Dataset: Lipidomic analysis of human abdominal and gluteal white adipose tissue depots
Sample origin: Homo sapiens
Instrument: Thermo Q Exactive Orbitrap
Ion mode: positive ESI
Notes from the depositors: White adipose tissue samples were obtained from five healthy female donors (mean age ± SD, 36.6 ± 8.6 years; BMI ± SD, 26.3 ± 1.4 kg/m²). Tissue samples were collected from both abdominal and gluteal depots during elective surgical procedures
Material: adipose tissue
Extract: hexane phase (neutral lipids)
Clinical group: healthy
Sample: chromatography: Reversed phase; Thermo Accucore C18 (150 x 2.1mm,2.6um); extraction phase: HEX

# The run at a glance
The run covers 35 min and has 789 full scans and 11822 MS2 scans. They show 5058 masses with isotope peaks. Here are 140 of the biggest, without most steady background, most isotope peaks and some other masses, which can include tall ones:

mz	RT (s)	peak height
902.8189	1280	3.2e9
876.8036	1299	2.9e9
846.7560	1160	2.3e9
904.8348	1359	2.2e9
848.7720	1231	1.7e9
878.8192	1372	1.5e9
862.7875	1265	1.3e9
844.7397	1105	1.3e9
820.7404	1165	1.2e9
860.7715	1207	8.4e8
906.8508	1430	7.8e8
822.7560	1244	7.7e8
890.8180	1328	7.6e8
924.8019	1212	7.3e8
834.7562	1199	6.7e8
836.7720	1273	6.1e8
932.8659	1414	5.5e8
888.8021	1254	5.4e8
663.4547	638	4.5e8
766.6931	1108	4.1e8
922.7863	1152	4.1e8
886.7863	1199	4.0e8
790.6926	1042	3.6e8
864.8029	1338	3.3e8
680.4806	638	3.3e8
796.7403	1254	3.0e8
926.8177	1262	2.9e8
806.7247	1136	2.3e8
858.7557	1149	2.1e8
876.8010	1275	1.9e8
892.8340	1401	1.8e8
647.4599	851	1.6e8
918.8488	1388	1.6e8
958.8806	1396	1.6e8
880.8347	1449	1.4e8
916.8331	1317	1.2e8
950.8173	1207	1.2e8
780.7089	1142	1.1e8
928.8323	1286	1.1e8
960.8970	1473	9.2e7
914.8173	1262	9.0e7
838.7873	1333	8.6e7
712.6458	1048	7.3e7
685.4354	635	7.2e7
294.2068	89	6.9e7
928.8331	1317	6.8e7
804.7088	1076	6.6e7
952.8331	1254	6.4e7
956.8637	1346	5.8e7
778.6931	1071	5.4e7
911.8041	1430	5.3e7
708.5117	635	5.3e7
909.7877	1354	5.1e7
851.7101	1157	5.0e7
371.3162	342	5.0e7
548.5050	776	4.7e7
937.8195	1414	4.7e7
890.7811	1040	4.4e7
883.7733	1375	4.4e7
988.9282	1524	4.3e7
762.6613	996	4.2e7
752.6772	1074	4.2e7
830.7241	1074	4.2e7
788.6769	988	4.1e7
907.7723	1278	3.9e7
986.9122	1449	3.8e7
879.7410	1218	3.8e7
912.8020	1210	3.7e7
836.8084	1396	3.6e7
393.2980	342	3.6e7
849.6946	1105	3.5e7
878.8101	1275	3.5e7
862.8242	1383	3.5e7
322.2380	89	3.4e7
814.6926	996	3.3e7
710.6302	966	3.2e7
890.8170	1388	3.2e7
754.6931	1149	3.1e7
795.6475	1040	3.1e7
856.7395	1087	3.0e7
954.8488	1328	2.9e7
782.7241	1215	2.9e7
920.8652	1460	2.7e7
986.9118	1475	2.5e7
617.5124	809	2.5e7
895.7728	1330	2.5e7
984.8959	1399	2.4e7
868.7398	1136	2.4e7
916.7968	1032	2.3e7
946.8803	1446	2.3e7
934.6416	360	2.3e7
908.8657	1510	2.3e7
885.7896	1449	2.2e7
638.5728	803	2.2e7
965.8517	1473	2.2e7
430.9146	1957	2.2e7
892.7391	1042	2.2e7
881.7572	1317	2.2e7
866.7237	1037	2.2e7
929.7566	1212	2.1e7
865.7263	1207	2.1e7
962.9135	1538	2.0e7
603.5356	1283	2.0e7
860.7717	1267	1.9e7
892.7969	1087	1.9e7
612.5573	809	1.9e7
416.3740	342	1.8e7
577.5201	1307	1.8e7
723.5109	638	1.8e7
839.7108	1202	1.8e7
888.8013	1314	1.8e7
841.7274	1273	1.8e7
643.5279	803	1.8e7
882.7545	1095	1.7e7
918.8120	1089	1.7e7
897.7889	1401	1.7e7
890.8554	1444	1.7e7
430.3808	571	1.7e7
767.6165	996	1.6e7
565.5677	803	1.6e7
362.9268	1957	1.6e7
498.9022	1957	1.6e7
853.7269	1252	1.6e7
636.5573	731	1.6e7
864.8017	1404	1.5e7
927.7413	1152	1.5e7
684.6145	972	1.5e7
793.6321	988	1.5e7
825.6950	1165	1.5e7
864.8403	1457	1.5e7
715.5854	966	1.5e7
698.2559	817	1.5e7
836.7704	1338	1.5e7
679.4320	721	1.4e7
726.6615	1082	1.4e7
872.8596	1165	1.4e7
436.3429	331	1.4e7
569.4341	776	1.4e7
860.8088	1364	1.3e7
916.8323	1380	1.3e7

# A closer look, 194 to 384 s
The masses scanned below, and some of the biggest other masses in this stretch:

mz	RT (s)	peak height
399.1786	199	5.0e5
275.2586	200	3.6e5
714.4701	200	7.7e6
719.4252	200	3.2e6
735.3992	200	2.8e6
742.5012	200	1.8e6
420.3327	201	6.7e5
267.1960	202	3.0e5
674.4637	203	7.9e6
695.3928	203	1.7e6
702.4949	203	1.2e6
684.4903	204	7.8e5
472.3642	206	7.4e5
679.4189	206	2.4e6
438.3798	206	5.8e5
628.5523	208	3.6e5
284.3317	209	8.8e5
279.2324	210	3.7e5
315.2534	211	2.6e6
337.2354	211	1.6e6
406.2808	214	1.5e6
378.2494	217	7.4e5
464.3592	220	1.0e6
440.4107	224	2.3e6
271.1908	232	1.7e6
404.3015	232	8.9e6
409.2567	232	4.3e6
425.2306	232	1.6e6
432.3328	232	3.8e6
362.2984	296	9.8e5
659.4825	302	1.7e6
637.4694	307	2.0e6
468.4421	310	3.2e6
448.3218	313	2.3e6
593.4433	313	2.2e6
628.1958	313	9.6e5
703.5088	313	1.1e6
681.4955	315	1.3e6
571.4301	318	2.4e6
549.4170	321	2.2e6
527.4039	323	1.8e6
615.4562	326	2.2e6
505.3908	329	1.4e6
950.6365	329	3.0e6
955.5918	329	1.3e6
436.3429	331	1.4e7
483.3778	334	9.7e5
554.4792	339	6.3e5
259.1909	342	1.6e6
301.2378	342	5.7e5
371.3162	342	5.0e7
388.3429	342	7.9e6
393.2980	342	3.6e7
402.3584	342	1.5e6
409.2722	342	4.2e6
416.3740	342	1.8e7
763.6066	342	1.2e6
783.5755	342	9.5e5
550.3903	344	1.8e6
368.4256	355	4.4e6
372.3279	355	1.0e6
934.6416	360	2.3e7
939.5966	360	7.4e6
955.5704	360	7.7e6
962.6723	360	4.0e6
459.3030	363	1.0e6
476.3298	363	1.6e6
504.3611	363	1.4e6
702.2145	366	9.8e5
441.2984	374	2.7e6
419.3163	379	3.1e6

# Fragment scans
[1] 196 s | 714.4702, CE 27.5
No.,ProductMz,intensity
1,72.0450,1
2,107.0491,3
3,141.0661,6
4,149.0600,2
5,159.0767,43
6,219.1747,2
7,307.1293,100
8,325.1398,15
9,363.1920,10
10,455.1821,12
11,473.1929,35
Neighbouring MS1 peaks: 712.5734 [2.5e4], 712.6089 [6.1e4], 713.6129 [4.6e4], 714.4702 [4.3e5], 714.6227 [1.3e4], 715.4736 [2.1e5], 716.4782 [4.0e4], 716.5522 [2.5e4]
Likely Antioxidant 697, CC(C)(C)c1cc(CCC(=O)OCCNC(=O)C(=O)NCCOC(=O)CCc2cc(C(C)(C)C)c(O)c(C(C)(C)C)c2)cc(C(C)(C)C)c1O (C40H60N2O8, [M+NH4]+). Class: Carboxylic acids and derivatives.
Chance of each structure for C40H60N2O8 [M+NH4]+:
- Antioxidant 697, CC(C)(C)c1cc(CCC(=O)OCCNC(=O)C(=O)NCCOC(=O)CCc2cc(C(C)(C)C)c(O)c(C(C)(C)C)c2)cc(C(C)(C)C)c1O 0.84
- something else 0.16
Peak formulas, by exact mass:
- 473.1929 C24H29N2O8+
- 363.1920 C19H27N2O5+
- 325.1398 C15H21N2O6+
- 307.1293 C15H19N2O5+
- 159.0767 C6H11N2O3+
- 141.0661 C6H9N2O2+

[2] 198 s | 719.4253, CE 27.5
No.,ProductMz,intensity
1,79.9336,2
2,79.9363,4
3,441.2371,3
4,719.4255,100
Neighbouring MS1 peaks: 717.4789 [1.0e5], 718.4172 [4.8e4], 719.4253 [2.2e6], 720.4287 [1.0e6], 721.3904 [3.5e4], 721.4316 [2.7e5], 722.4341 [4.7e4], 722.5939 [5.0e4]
Comes out with scan 1, and the two masses fit one molecule, C40H60N2O8, as [M+NH4]+ there and [M+Na]+ here. The ion is then C40H60N2NaO8+.

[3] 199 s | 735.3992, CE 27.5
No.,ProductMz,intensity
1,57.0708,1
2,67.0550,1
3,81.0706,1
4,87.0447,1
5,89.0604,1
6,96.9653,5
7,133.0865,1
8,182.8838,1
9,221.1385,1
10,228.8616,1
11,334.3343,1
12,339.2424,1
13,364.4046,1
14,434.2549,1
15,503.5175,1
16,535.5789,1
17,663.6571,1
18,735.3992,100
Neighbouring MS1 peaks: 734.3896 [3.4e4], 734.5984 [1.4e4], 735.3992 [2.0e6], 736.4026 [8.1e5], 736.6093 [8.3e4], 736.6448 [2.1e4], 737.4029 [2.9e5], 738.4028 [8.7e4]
Elutes with scan 1, and together they fit one molecule, C40H60N2O8, as [M+NH4]+ there and [M+K]+ here. So this ion is probably C40H60KN2O8+.

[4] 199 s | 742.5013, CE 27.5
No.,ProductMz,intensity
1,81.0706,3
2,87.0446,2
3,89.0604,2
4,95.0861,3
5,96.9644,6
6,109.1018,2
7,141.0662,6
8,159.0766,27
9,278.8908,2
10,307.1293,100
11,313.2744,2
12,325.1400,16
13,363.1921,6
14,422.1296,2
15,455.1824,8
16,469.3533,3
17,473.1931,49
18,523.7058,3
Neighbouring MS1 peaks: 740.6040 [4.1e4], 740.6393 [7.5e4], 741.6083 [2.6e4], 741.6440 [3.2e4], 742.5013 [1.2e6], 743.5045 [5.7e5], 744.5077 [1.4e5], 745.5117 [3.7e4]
Candidate ion formulas, none certain: C42H68N3O8+, score 0.30. By mass alone: 159.0766 C6H11N2O3+, 141.0662 C6H9N2O2+.

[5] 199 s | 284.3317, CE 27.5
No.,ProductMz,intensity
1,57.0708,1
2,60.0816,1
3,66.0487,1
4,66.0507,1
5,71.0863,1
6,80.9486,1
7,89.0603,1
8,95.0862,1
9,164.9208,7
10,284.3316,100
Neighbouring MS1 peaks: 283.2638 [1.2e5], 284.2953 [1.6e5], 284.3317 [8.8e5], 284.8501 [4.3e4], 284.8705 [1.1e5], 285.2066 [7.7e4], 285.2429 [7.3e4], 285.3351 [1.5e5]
Best ion formula, uncertain: C19H42N+. The call may need more than this one scan.

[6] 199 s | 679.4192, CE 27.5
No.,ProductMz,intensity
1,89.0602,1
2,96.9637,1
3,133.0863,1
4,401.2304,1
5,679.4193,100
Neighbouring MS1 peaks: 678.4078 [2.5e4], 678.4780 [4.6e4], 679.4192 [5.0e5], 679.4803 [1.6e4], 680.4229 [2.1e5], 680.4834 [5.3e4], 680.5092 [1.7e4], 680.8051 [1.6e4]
The ion is C39H60NaO8+. Class: Benzene and substituted derivatives. This ion alone may not settle the call.
Peak formulas, by exact mass:
- 679.4193 precursor
- 401.2304 C22H34NaO5+

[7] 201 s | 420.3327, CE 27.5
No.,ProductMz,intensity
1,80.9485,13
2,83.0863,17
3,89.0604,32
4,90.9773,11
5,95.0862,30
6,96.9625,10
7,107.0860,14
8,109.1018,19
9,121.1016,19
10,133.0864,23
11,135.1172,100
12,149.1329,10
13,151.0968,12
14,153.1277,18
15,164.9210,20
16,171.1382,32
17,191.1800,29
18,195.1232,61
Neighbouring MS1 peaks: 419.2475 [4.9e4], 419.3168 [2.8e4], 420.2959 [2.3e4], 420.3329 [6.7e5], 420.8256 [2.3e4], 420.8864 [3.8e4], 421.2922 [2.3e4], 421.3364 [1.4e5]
Ion C22H46NO6+, likely [M+NH4]+ of C22H42O6; structure open. This scan alone may not settle the call.
Peak formulas, by exact mass:
- 195.1232 C8H19O5+
- 191.1800 C14H23+
- 171.1382 C10H19O2+
- 153.1277 C10H17O+
- 151.0968 C6H15O4+
- 109.1018 C8H13+
- 107.0860 C8H11+
- 95.0862 C7H11+
- 83.0863 C6H11+

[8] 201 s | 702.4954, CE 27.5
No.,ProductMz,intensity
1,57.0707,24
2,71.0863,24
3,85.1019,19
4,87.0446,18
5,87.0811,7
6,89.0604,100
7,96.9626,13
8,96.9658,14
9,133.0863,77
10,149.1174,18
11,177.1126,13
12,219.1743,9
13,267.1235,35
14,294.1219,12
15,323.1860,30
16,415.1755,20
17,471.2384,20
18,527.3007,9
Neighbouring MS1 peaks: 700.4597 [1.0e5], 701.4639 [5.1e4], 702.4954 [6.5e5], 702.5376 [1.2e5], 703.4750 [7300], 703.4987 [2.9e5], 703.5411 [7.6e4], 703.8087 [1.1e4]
By mass alone: 133.0863 C6H13O3+, 89.0604 C4H9O2+, 87.0811 C5H11O+, 87.0446 C4H7O2+, 85.1019 C6H13+, 71.0863 C5H11+, 57.0707 C4H9+. Possible markers: 133.0863 (polyethylene glycol unit), 89.0604 (polyethylene glycol unit).

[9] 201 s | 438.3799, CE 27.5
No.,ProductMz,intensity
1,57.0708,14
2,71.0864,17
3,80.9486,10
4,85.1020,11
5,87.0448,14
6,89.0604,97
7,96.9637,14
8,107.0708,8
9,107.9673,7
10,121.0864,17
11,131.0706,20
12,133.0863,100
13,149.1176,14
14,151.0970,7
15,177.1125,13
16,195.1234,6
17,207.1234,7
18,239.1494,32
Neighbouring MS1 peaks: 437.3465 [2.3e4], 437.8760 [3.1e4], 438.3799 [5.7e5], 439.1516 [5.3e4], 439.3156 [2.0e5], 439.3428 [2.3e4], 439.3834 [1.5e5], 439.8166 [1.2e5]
Ion C23H52NO6+, likely [M+NH4]+ of C23H48O6; structure open. Class: Organooxygen compounds. This scan alone may not settle the call.
Chance of each structure for C23H48O6 [M+NH4]+:
- 2-[2-[2-[2-(2-tridecoxyethoxy)ethoxy]ethoxy]ethoxy]ethanol, CCCCCCCCCCCCCOCCOCCOCCOCCOCCO 0.28
- CCCCCCCCCCCC(C)OCCOCCOCCOCCOCCO (in silico) 0.07
- something else 0.65
Peak formulas, by exact mass:
- 239.1494 C10H23O6+
- 207.1234 C9H19O5+
- 195.1234 C8H19O5+
- 151.0970 C6H15O4+
- 131.0706 C6H11O3+
- 107.0708 C4H11O3+
- 87.0448 C4H7O2+
- 85.1020 C6H13+
- 71.0864 C5H11+
- 57.0708 C4H9+

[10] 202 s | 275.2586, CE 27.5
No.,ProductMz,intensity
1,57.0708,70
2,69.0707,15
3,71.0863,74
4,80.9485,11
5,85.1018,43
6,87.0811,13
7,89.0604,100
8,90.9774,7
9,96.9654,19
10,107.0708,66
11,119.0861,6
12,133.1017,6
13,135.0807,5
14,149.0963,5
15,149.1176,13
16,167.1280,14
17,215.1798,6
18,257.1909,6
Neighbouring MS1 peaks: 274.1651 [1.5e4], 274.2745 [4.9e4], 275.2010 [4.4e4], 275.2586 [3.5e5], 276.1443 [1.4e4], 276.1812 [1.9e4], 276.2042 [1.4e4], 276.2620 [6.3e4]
Likely 2-(2-dodecoxyethoxy)ethanol, CCCCCCCCCCCCOCCOCCO or a close isomer (C16H34O3, [M+H]+). Class: Organooxygen compounds.
Peak formulas, by exact mass:
- 107.0708 C4H11O3+
- 87.0811 C5H11O+
- 85.1018 C6H13+
- 71.0863 C5H11+
- 69.0707 C5H9+
- 57.0708 C4H9+

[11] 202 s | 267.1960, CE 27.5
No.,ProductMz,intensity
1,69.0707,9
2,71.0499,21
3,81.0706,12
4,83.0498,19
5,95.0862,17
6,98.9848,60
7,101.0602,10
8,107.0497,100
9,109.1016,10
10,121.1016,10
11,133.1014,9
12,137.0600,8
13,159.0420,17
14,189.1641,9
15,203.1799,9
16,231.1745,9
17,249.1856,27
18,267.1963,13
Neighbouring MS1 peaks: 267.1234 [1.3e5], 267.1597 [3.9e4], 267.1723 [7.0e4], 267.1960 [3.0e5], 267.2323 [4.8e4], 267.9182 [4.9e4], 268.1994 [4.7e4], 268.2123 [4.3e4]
Ion C16H27O3+, likely [M+H]+ of C16H26O3; structure open. The spectrum may be mixed.
Peak formulas, by exact mass:
- 267.1963 precursor
- 249.1856 C16H25O2+ (loss of H2O)
- 231.1745 C16H23O+ (loss of 2 H2O)
- 203.1799 C15H23+ (loss of CH2O2 + H2O)
- 189.1641 C14H21+ (loss of C2H6O3)
- 137.0600 C8H9O2+
- 133.1014 C10H13+
- 109.1016 C8H13+
- 107.0497 C7H7O+
- 101.0602 C5H9O2+
- 95.0862 C7H11+
- 83.0498 C5H7O+
- 81.0706 C6H9+
- 71.0499 C4H7O+
- 69.0707 C5H9+

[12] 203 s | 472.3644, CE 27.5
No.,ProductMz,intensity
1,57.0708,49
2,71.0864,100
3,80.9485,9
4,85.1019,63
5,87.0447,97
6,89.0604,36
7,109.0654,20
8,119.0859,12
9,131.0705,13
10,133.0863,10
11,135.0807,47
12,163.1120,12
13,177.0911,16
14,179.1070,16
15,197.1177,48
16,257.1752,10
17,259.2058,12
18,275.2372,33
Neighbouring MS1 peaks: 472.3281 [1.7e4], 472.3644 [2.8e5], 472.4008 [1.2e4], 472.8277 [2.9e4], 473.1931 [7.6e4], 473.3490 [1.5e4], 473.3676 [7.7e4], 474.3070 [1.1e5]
Best ion formula, uncertain: C26H50NO6+. The call may need more than this one scan.
Peak formulas, by exact mass:
- 257.1752 C14H25O4+
- 197.1177 C11H17O3+
- 179.1070 C11H15O2+
- 177.0911 C11H13O2+
- 163.1120 C11H15O+
- 135.0807 C9H11O+
- 131.0705 C6H11O3+
- 119.0859 C9H11+
- 109.0654 C7H9O+
- 87.0447 C4H7O2+
- 85.1019 C6H13+
- 71.0864 C5H11+
- 57.0708 C4H9+

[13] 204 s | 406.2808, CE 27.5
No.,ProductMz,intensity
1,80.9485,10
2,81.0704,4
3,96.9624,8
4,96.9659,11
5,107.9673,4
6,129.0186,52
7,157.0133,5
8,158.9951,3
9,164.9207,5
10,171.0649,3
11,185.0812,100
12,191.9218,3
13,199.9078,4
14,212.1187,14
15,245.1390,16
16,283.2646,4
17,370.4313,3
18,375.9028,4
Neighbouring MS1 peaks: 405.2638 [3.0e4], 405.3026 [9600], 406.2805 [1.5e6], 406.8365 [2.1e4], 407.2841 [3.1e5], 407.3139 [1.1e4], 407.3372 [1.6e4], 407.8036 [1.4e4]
Ion C20H40NO7+, likely [M+NH4]+ of C20H36O7; structure open. This scan alone may not settle the call.
Chance of each structure for C20H36O7 [M+NH4]+:
- CCCCCCOC(=O)C(O)(CC(=O)OCCCC)CC(=O)OCCCC 0.16
- CCCCCCOC(=O)CC(O)(CC(=O)OCCCC)C(=O)OCCCC (in silico) 0.09
- something else 0.75
Peak formulas, by exact mass:
- 283.2646 C18H35O2+
- 245.1390 C12H21O5+
- 185.0812 C9H13O4+
- 157.0133 C6H5O5+
- 129.0186 C5H5O4+
- 81.0704 C6H9+

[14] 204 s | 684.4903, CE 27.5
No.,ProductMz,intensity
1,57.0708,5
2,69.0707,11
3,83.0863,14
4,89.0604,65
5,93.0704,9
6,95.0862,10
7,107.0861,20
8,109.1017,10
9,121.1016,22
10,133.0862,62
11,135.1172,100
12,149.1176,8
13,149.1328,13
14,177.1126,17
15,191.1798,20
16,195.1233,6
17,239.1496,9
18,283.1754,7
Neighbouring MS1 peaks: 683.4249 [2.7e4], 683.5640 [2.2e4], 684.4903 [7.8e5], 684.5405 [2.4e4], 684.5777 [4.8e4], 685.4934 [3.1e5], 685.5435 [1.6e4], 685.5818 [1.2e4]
Ion C34H70NO12+, likely [M+NH4]+ of C34H66O12; structure open.
Chance of each structure for C34H66O12 [M+NH4]+:
- CC(C)CC(C)(C#CC(C)(CC(C)C)OCCOCCOCCOCCOCCO)OCCOCCOCCOCCOCCO 0.35
- something else 0.65
Peak formulas, by exact mass:
- 239.1496 C10H23O6+
- 195.1233 C8H19O5+
- 191.1798 C14H23+
- 177.1126 C8H17O4+
- 133.0862 C6H13O3+
- 109.1017 C8H13+
- 107.0861 C8H11+
- 95.0862 C7H11+
- 93.0704 C7H9+
- 89.0604 C4H9O2+
- 83.0863 C6H11+
- 69.0707 C5H9+
- 57.0708 C4H9+

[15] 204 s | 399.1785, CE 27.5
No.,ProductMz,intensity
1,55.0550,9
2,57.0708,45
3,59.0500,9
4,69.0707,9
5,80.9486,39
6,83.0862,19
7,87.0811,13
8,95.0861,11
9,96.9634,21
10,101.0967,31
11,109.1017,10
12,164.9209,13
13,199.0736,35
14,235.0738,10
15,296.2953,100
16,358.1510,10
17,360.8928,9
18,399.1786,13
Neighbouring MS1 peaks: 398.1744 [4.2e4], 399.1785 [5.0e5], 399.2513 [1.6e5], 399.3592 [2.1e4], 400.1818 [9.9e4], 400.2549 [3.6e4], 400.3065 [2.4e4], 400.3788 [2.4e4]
The ion is C18H32KO7+. This ion alone may not settle the call.

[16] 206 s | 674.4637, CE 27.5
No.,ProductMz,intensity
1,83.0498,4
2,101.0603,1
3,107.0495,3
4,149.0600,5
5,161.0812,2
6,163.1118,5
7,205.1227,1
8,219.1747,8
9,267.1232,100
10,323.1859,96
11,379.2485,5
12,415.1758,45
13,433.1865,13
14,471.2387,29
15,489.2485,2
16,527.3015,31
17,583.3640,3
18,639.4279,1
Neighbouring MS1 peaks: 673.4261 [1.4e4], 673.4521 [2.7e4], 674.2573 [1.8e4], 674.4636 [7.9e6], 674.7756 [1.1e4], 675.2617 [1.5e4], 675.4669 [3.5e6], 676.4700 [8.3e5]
Comes out with scan 6, and the two masses fit one molecule, C39H60O8, as [M+Na]+ there and [M+NH4]+ here. Likely CC(C)(C)c1cc(CCC(=O)OCC(CO)(CO)COC(=O)CCc2cc(C(C)(C)C)c(O)c(C(C)(C)C)c2)cc(C(C)(C)C)c1O (C39H60O8, [M+NH4]+). Class: Benzene and substituted derivatives.
Chance of each structure for C39H60O8 [M+NH4]+:
- CC(C)(C)c1cc(CCC(=O)OCC(CO)(CO)COC(=O)CCc2cc(C(C)(C)C)c(O)c(C(C)(C)C)c2)cc(C(C)(C)C)c1O 0.77
- something else 0.23
Peak formulas, by exact mass:
- 433.1865 C23H29O8+
- 379.2485 C22H35O5+
- 323.1859 C18H27O5+
- 267.1232 C14H19O5+
- 219.1747 C15H23O+ from *Cc1cc(C(C)(C)C)c(O)c(C(C)(C)C)c1
- 163.1118 C11H15O+
- 149.0600 C9H9O2+
- 83.0498 C5H7O+

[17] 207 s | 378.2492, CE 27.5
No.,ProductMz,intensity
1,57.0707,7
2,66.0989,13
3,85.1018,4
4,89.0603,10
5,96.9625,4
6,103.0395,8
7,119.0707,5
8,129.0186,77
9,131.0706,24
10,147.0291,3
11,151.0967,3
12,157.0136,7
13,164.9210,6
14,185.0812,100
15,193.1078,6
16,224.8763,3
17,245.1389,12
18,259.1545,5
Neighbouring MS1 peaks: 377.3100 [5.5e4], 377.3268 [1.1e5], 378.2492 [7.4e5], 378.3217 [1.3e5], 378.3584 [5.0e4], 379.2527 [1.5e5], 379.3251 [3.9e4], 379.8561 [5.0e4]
Likely Tributyl citrate, CCCCOC(=O)CC(O)(CC(=O)OCCCC)C(=O)OCCCC (C18H32O7, [M+NH4]+). Class: Carboxylic acids and derivatives.
Chance of each structure for C18H32O7 [M+NH4]+:
- Tributyl citrate, CCCCOC(=O)CC(O)(CC(=O)OCCCC)C(=O)OCCCC 0.70
- tris(2-methylpropyl) 2-hydroxypropane-1,2,3-tricarboxylate, CC(C)COC(=O)CC(O)(CC(=O)OCC(C)C)C(=O)OCC(C)C 0.05
- dibutyl 2-(1-butylperoxyethenyl)-2-hydroxybutanedioate, C=C(OOCCCC)C(O)(CC(=O)OCCCC)C(=O)OCCCC 0.03
- something else 0.22
Peak formulas, by exact mass:
- 259.1545 C13H23O5+
- 245.1389 C12H21O5+ from *C(O)(CC(=O)OCCCC)C(=O)OCCCC
- 193.1078 C8H17O5+
- 185.0812 C9H13O4+
- 157.0136 C6H5O5+
- 131.0706 C6H11O3+
- 129.0186 C5H5O4+
- 119.0707 C5H11O3+
- 103.0395 C4H7O3+
- 89.0603 C4H9O2+
- 85.1018 C6H13+
- 57.0707 C4H9+ from *CCCC

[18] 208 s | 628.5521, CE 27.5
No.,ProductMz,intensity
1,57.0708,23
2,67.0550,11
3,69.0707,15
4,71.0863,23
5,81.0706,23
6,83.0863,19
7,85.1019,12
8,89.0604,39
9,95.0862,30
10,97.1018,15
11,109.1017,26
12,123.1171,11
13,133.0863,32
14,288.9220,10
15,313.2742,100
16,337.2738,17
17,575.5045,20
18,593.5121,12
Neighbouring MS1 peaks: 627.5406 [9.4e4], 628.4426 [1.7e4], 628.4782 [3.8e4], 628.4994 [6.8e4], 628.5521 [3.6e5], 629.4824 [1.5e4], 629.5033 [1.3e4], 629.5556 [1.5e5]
Best ion formula, uncertain: C37H74NO6+.
Peak formulas, by exact mass:
- 575.5045 C37H67O4+ (loss of 2 H2O + NH3)
- 313.2742 C19H37O3+
- 109.1017 C8H13+
- 97.1018 C7H13+
- 95.0862 C7H11+
- 85.1019 C6H13+
- 83.0863 C6H11+
- 81.0706 C6H9+
- 71.0863 C5H11+
- 69.0707 C5H9+
- 67.0550 C5H7+
- 57.0708 C4H9+

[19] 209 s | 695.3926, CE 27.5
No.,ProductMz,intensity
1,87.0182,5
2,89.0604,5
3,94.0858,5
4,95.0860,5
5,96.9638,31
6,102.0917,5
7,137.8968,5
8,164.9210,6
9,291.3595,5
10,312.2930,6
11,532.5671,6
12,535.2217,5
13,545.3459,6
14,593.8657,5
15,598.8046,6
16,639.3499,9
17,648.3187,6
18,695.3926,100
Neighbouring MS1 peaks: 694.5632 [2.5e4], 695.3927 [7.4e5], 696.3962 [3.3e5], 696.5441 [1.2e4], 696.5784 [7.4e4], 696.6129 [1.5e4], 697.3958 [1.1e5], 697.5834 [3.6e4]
Comes out with scan 16, and the two masses fit one molecule, C39H60O8, as [M+NH4]+ there and [M+K]+ here. The ion is then C39H60KO8+.

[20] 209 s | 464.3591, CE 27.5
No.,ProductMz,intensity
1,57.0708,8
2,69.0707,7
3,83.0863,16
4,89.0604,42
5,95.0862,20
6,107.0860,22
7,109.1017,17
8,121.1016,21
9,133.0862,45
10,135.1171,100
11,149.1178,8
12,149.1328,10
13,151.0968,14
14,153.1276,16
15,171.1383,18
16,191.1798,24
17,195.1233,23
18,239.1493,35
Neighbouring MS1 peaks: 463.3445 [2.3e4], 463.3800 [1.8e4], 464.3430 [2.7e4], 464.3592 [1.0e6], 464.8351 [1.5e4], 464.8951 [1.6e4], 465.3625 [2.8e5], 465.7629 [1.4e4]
Best ion formula, uncertain: C24H50NO7+. The call may need more than this one scan.
Chance of each structure for C24H46O7 [M+NH4]+:
- Tetraethylene glycol di(2-ethylhexanoate), CCCCC(CC)C(=O)OCCOCCOCCOCCOC(=O)C(CC)CCCC 0.48
- 2-[2-[2-(2-octanoyloxyethoxy)ethoxy]ethoxy]ethyl octanoate, CCCCCCCC(=O)OCCOCCOCCOCCOC(=O)CCCCCCC 0.03
- something else 0.49
Peak formulas, by exact mass:
- 239.1493 C10H23O6+
- 195.1233 C8H19O5+
- 191.1798 C14H23+
- 171.1383 C10H19O2+
- 153.1276 C10H17O+
- 151.0968 C6H15O4+
- 109.1017 C8H13+
- 107.0860 C8H11+
- 95.0862 C7H11+
- 83.0863 C6H11+
- 69.0707 C5H9+
- 57.0708 C4H9+

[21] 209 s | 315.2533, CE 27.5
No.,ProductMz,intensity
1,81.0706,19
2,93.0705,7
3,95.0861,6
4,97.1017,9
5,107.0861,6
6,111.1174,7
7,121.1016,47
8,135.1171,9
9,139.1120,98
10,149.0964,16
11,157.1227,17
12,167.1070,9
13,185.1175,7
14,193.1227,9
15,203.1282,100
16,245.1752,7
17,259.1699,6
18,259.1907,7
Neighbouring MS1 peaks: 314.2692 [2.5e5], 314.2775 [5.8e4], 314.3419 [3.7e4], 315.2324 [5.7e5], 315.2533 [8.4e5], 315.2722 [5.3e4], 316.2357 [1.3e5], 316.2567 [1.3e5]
Putatively Dibutyl sebacate (C18H34O4, [M+H]+): CCCCOC(=O)CCCCCCCCC(=O)OCCCC. (Fatty Acyls).
Peak formulas, by exact mass:
- 259.1907 C14H27O4+ from *OC(=O)CCCCCCCCC(=O)OCCCC
- 203.1282 C10H19O4+
- 185.1175 C10H17O3+
- 167.1070 C10H15O2+
- 157.1227 C9H17O2+ from *CCCCC(=O)OCCCC
- 149.0964 C10H13O+
- 139.1120 C9H15O+
- 111.1174 C8H15+
- 107.0861 C8H11+
- 97.1017 C7H13+
- 95.0861 C7H11+
- 93.0705 C7H9+
- 81.0706 C6H9+

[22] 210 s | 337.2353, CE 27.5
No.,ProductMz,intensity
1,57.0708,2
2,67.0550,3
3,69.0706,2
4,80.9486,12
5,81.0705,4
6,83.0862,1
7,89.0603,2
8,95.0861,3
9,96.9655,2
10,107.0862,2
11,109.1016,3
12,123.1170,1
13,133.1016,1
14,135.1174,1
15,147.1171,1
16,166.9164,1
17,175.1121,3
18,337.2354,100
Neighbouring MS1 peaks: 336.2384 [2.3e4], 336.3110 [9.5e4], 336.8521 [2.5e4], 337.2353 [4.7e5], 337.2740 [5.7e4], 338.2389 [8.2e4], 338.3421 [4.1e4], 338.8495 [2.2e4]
Appears at about the same time as scan 21, and together they fit one molecule, C18H34O4, as [M+H]+ there and [M+Na]+ here. So this ion is probably C18H34NaO4+.
Peak formulas, by exact mass:
- 337.2354 precursor
- 175.1121 C12H15O+
- 147.1171 C11H15+
- 133.1016 C10H13+
- 109.1016 C8H13+
- 107.0862 C8H11+
- 95.0861 C7H11+
- 83.0862 C6H11+
- 81.0705 C6H9+
- 69.0706 C5H9+
- 67.0550 C5H7+
- 57.0708 C4H9+

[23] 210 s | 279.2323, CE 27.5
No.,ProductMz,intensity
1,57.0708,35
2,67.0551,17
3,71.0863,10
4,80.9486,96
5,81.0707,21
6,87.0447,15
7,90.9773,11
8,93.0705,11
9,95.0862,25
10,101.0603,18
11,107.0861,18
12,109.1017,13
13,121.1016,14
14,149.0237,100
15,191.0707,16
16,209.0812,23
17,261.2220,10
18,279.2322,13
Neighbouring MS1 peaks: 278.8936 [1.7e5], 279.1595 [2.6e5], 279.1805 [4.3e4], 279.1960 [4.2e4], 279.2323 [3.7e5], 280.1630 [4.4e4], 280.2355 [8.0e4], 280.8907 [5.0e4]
The ion is C18H31O2+. The spectrum may be mixed.

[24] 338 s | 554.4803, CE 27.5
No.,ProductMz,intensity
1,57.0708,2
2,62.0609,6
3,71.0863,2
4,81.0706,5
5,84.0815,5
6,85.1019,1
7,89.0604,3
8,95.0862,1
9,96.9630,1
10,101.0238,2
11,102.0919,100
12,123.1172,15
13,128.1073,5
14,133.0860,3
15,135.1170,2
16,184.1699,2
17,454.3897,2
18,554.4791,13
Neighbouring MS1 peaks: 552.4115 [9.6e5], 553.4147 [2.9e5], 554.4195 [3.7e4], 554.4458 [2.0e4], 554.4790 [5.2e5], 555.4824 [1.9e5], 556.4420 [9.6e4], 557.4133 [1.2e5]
The ion is C33H64NO5+. Class: Fatty Acyls. This scan alone may not settle the call.
Peak formulas, by exact mass:
- 554.4791 precursor
- 128.1073 C7H14NO+
- 102.0919 C5H12NO+
- 84.0815 C5H10N+
- 81.0706 C6H9+
- 62.0609 C2H8NO+

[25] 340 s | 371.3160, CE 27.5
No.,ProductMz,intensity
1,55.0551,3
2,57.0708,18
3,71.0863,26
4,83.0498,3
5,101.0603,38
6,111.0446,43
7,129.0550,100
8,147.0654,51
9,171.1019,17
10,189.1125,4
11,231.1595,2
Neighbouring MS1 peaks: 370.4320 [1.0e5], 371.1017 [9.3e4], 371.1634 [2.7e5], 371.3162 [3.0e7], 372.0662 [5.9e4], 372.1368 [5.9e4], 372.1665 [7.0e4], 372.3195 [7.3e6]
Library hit: Di(2-ethylhexyl) adipate; C22H42O4; [M+H]+; CCCCC(CC)COC(=O)CCCCC(=O)OCC(CC)CCCC. (Lipids and lipid-like molecules / Fatty Acyls).
Peak formulas, by exact mass:
- 147.0654 C6H11O4+
- 129.0550 C6H9O3+
- 111.0446 C6H7O2+
- 101.0603 C5H9O2+
- 83.0498 C5H7O+
- 71.0863 C5H11+
- 57.0708 C4H9+ from *CCCC
- 55.0551 C4H7+

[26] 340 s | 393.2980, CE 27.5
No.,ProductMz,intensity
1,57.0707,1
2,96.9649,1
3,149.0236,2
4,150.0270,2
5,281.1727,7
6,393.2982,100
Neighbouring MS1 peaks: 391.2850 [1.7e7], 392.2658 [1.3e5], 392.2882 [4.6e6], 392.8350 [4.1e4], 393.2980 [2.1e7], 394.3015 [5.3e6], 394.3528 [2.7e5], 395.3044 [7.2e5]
Appears at about the same time as scan 25, and together they fit one molecule, C22H42O4, as [M+H]+ there and [M+Na]+ here. Likely Di(2-ethylhexyl) adipate, CCCCC(CC)COC(=O)CCCCC(=O)OCC(CC)CCCC or a close isomer (C22H42O4, [M+Na]+). Class: Fatty Acyls.
Chance of each structure for C22H42O4 [M+Na]+:
- Di(2-ethylhexyl) adipate, CCCCC(CC)COC(=O)CCCCC(=O)OCC(CC)CCCC 0.48
- Dioctyl adipate, CCCCCCCCOC(=O)CCCCC(=O)OCCCCCCCC 0.04
- CCCCCC(CC)COC(=O)CCCC(=O)OCC(CC)CCCC (in silico) 0.03
- something else 0.45
Peak formulas, by exact mass:
- 393.2982 precursor
- 281.1727 C14H26NaO4+
- 57.0707 C4H9+

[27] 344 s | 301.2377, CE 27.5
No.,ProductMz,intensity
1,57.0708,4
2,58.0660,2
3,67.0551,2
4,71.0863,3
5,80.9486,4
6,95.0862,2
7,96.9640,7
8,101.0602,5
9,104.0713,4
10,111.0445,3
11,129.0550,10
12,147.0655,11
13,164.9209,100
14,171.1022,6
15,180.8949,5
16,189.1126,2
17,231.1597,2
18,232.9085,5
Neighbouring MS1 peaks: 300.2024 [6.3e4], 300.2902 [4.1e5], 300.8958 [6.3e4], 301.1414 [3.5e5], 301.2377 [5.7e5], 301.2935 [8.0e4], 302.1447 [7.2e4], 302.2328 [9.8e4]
Best ion formula, uncertain: C17H33O4+. The call may need more than this one scan. Much of the strong signal is not assigned to this ion.

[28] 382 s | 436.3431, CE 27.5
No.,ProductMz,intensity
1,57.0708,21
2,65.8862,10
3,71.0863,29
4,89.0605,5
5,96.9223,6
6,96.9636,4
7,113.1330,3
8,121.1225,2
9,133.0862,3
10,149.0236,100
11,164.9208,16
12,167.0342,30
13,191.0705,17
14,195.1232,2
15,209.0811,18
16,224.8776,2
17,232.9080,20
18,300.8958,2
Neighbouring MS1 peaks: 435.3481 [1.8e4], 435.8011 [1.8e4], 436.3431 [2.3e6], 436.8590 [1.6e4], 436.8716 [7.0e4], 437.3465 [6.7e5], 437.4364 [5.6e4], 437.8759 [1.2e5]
Tentatively Diisononyl phthalate, CC(C)CCCCCCOC(=O)c1ccccc1C(=O)OCCCCCCC(C)C or a related isomer (C26H42O4, [M+NH4]+). Class: Benzene and substituted derivatives.
Chance of each structure for C26H42O4 [M+NH4]+:
- Diisononyl phthalate, CC(C)CCCCCCOC(=O)c1ccccc1C(=O)OCCCCCCC(C)C 0.38
- Dinonyl phthalate, CCCCCCCCCOC(=O)c1ccccc1C(=O)OCCCCCCCCC 0.06
- Octyl decyl phthalate, CCCCCCCCCCOC(=O)c1ccccc1C(=O)OCCCCCCCC 0.04
- something else 0.52
Peak formulas, by exact mass:
- 209.0811 C11H13O4+
- 191.0705 C11H11O3+
- 167.0342 C8H7O4+
- 149.0236 C8H5O3+
- 71.0863 C5H11+
- 57.0708 C4H9+

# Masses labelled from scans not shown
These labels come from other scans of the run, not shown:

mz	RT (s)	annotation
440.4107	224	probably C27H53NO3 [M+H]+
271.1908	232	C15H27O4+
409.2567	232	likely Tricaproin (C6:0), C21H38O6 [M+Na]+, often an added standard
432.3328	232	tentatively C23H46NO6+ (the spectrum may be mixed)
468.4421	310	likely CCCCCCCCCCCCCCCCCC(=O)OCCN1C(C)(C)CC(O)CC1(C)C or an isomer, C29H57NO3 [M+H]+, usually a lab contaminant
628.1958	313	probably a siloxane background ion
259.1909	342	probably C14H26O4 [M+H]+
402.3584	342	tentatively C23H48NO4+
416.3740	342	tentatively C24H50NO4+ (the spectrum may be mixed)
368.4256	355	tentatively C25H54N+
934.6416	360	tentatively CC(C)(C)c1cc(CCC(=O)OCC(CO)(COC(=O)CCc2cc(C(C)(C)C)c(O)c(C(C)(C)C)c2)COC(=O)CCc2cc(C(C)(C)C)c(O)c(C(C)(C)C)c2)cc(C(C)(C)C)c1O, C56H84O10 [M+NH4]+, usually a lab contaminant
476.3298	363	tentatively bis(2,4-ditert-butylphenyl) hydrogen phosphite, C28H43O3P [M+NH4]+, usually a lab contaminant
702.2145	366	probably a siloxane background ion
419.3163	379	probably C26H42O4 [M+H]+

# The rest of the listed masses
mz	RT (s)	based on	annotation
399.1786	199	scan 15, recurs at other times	probably C18H32KO7+ (perhaps background, or a peak's tail)
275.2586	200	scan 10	likely 2-(2-dodecoxyethoxy)ethanol or an isomer, C16H34O3 [M+H]+, usually a lab contaminant
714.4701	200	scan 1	likely Antioxidant 697, C40H60N2O8 [M+NH4]+, usually a lab contaminant
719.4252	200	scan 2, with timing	probably [M+Na]+ of the molecule that gives 714.4701 (likely Antioxidant 697), usually a lab contaminant
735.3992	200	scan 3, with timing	probably [M+K]+ of the molecule that gives 714.4701 (likely Antioxidant 697), usually a lab contaminant
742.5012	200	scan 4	unlabelled
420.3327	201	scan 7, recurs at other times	probably C22H42O6 [M+NH4]+ (perhaps background, or a peak's tail)
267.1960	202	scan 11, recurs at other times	probably C16H26O3 [M+H]+ (the spectrum may be mixed) (perhaps background, or a peak's tail)
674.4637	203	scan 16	likely CC(C)(C)c1cc(CCC(=O)OCC(CO)(CO)COC(=O)CCc2cc(C(C)(C)C)c(O)c(C(C)(C)C)c2)cc(C(C)(C)C)c1O, C39H60O8 [M+NH4]+, usually a lab contaminant
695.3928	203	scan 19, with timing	probably [M+K]+ of the molecule that gives 674.4637 (C39H60O8), usually a lab contaminant
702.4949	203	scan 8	unlabelled
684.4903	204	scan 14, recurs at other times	probably C34H66O12 [M+NH4]+ (perhaps background, or a peak's tail)
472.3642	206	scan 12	tentatively C26H50NO6+
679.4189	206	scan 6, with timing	probably [M+Na]+ of the molecule that gives 674.4637 (C39H60O8), usually a lab contaminant
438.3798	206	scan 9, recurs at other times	probably C23H48O6 [M+NH4]+ (perhaps background, or a peak's tail)
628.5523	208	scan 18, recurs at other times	tentatively C37H74NO6+ (perhaps background, or a peak's tail)
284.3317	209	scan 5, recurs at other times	tentatively C19H42N+ (perhaps background, or a peak's tail)
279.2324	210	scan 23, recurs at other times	probably C18H31O2+ (the spectrum may be mixed) (perhaps background, or a peak's tail)
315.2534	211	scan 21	putatively Dibutyl sebacate, C18H34O4 [M+H]+, usually a lab contaminant
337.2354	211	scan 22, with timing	probably [M+Na]+ of the molecule that gives 315.2534 (putatively Dibutyl sebacate), usually a lab contaminant
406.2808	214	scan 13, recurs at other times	probably C20H36O7 [M+NH4]+ (perhaps background, or a peak's tail)
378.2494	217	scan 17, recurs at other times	likely Tributyl citrate, C18H32O7 [M+NH4]+, usually a lab contaminant (perhaps background, or a peak's tail)
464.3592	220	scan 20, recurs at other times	tentatively C24H50NO7+ (perhaps background, or a peak's tail)
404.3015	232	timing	probably [M+NH4]+ of the molecule that gives 409.2567 (likely Tricaproin (C6:0)), often an added standard
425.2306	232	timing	probably [M+K]+ of the molecule that gives 409.2567 (likely Tricaproin (C6:0)), often an added standard
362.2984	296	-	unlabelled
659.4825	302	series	probably an ethoxylated polymer, one of a series with steps of C2H4O
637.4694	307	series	probably an ethoxylated polymer, one of a series with steps of C2H4O
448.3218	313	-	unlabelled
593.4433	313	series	probably an ethoxylated polymer, one of a series with steps of C2H4O
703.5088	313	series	probably an ethoxylated polymer, one of a series with steps of C2H4O
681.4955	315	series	probably an ethoxylated polymer, one of a series with steps of C2H4O
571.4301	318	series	probably an ethoxylated polymer, one of a series with steps of C2H4O
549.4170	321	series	probably an ethoxylated polymer, one of a series with steps of C2H4O
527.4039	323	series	probably an ethoxylated polymer, one of a series with steps of C2H4O
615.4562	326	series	probably an ethoxylated polymer, one of a series with steps of C2H4O
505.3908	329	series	probably an ethoxylated polymer, one of a series with steps of C2H4O
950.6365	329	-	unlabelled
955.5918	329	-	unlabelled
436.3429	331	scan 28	tentatively Diisononyl phthalate or an isomer, C26H42O4 [M+NH4]+, usually a lab contaminant
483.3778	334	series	probably an ethoxylated polymer, one of a series with steps of C2H4O
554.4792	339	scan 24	probably C33H64NO5+
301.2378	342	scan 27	tentatively C17H33O4+ (the spectrum may be mixed)
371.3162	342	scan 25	putatively Di(2-ethylhexyl) adipate, C22H42O4 [M+H]+, usually a lab contaminant
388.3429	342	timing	probably [M+NH4]+ of the molecule that gives 371.3162 (putatively Di(2-ethylhexyl) adipate), usually a lab contaminant
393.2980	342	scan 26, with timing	probably [M+Na]+ of the molecule that gives 371.3162 (putatively Di(2-ethylhexyl) adipate), usually a lab contaminant
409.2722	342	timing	probably [M+K]+ of the molecule that gives 371.3162 (putatively Di(2-ethylhexyl) adipate), usually a lab contaminant
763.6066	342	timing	probably [2M+Na]+ of the molecule that gives 371.3162 (putatively Di(2-ethylhexyl) adipate), usually a lab contaminant
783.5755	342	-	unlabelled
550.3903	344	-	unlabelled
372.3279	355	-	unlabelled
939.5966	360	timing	probably [M+Na]+ of the molecule that gives 934.6416 (C56H84O10), usually a lab contaminant
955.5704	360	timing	probably [M+K]+ of the molecule that gives 934.6416 (C56H84O10), usually a lab contaminant
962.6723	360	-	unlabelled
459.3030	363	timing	probably [M+H]+ of the molecule that gives 476.3298 (C28H43O3P), usually a lab contaminant
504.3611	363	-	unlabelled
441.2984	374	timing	probably [M+Na]+ of the molecule that gives 419.3163 (C26H42O4)

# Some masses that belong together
- At 200 s, 3 masses probably come from one molecule, likely Antioxidant 697 (C40H60N2O8), usually a lab contaminant: 714.4701 [M+NH4]+, 719.4252 [M+Na]+ and 735.3992 [M+K]+.
- At 203 s, 3 masses probably come from one molecule, likely CC(C)(C)c1cc(CCC(=O)OCC(CO)(CO)COC(=O)CCc2cc(C(C)(C)C)c(O)c(C(C)(C)C)c2)cc(C(C)(C)C)c1O (C39H60O8), usually a lab contaminant: 674.4637 [M+NH4]+, 679.4189 [M+Na]+ and 695.3928 [M+K]+.
- At 211 s, 2 masses probably come from one molecule, putatively Dibutyl sebacate (C18H34O4), usually a lab contaminant: 315.2534 [M+H]+ and 337.2354 [M+Na]+.
- At 232 s, 3 masses probably come from one molecule, likely Tricaproin (C6:0) (C21H38O6), often an added standard: 409.2567 [M+Na]+, 404.3015 [M+NH4]+ and 425.2306 [M+K]+.
- At 342 s, 5 masses probably come from one molecule, putatively Di(2-ethylhexyl) adipate (C22H42O4), usually a lab contaminant: 371.3162 [M+H]+, 393.2980 [M+Na]+, 388.3429 [M+NH4]+, 409.2722 [M+K]+ and 763.6066 [2M+Na]+.
- At 360 s, 3 masses probably come from one molecule, tentatively CC(C)(C)c1cc(CCC(=O)OCC(CO)(COC(=O)CCc2cc(C(C)(C)C)c(O)c(C(C)(C)C)c2)COC(=O)CCc2cc(C(C)(C)C)c(O)c(C(C)(C)C)c2)cc(C(C)(C)C)c1O (C56H84O10), usually a lab contaminant: 934.6416 [M+NH4]+, 939.5966 [M+Na]+ and 955.5704 [M+K]+.
- At 363 s, 2 masses probably come from one molecule, tentatively bis(2,4-ditert-butylphenyl) hydrogen phosphite (C28H43O3P), usually a lab contaminant: 476.3298 [M+NH4]+ and 459.3030 [M+H]+.
- At 379 s, 2 masses probably come from one molecule, C26H42O4: 419.3163 [M+H]+ and 441.2984 [M+Na]+.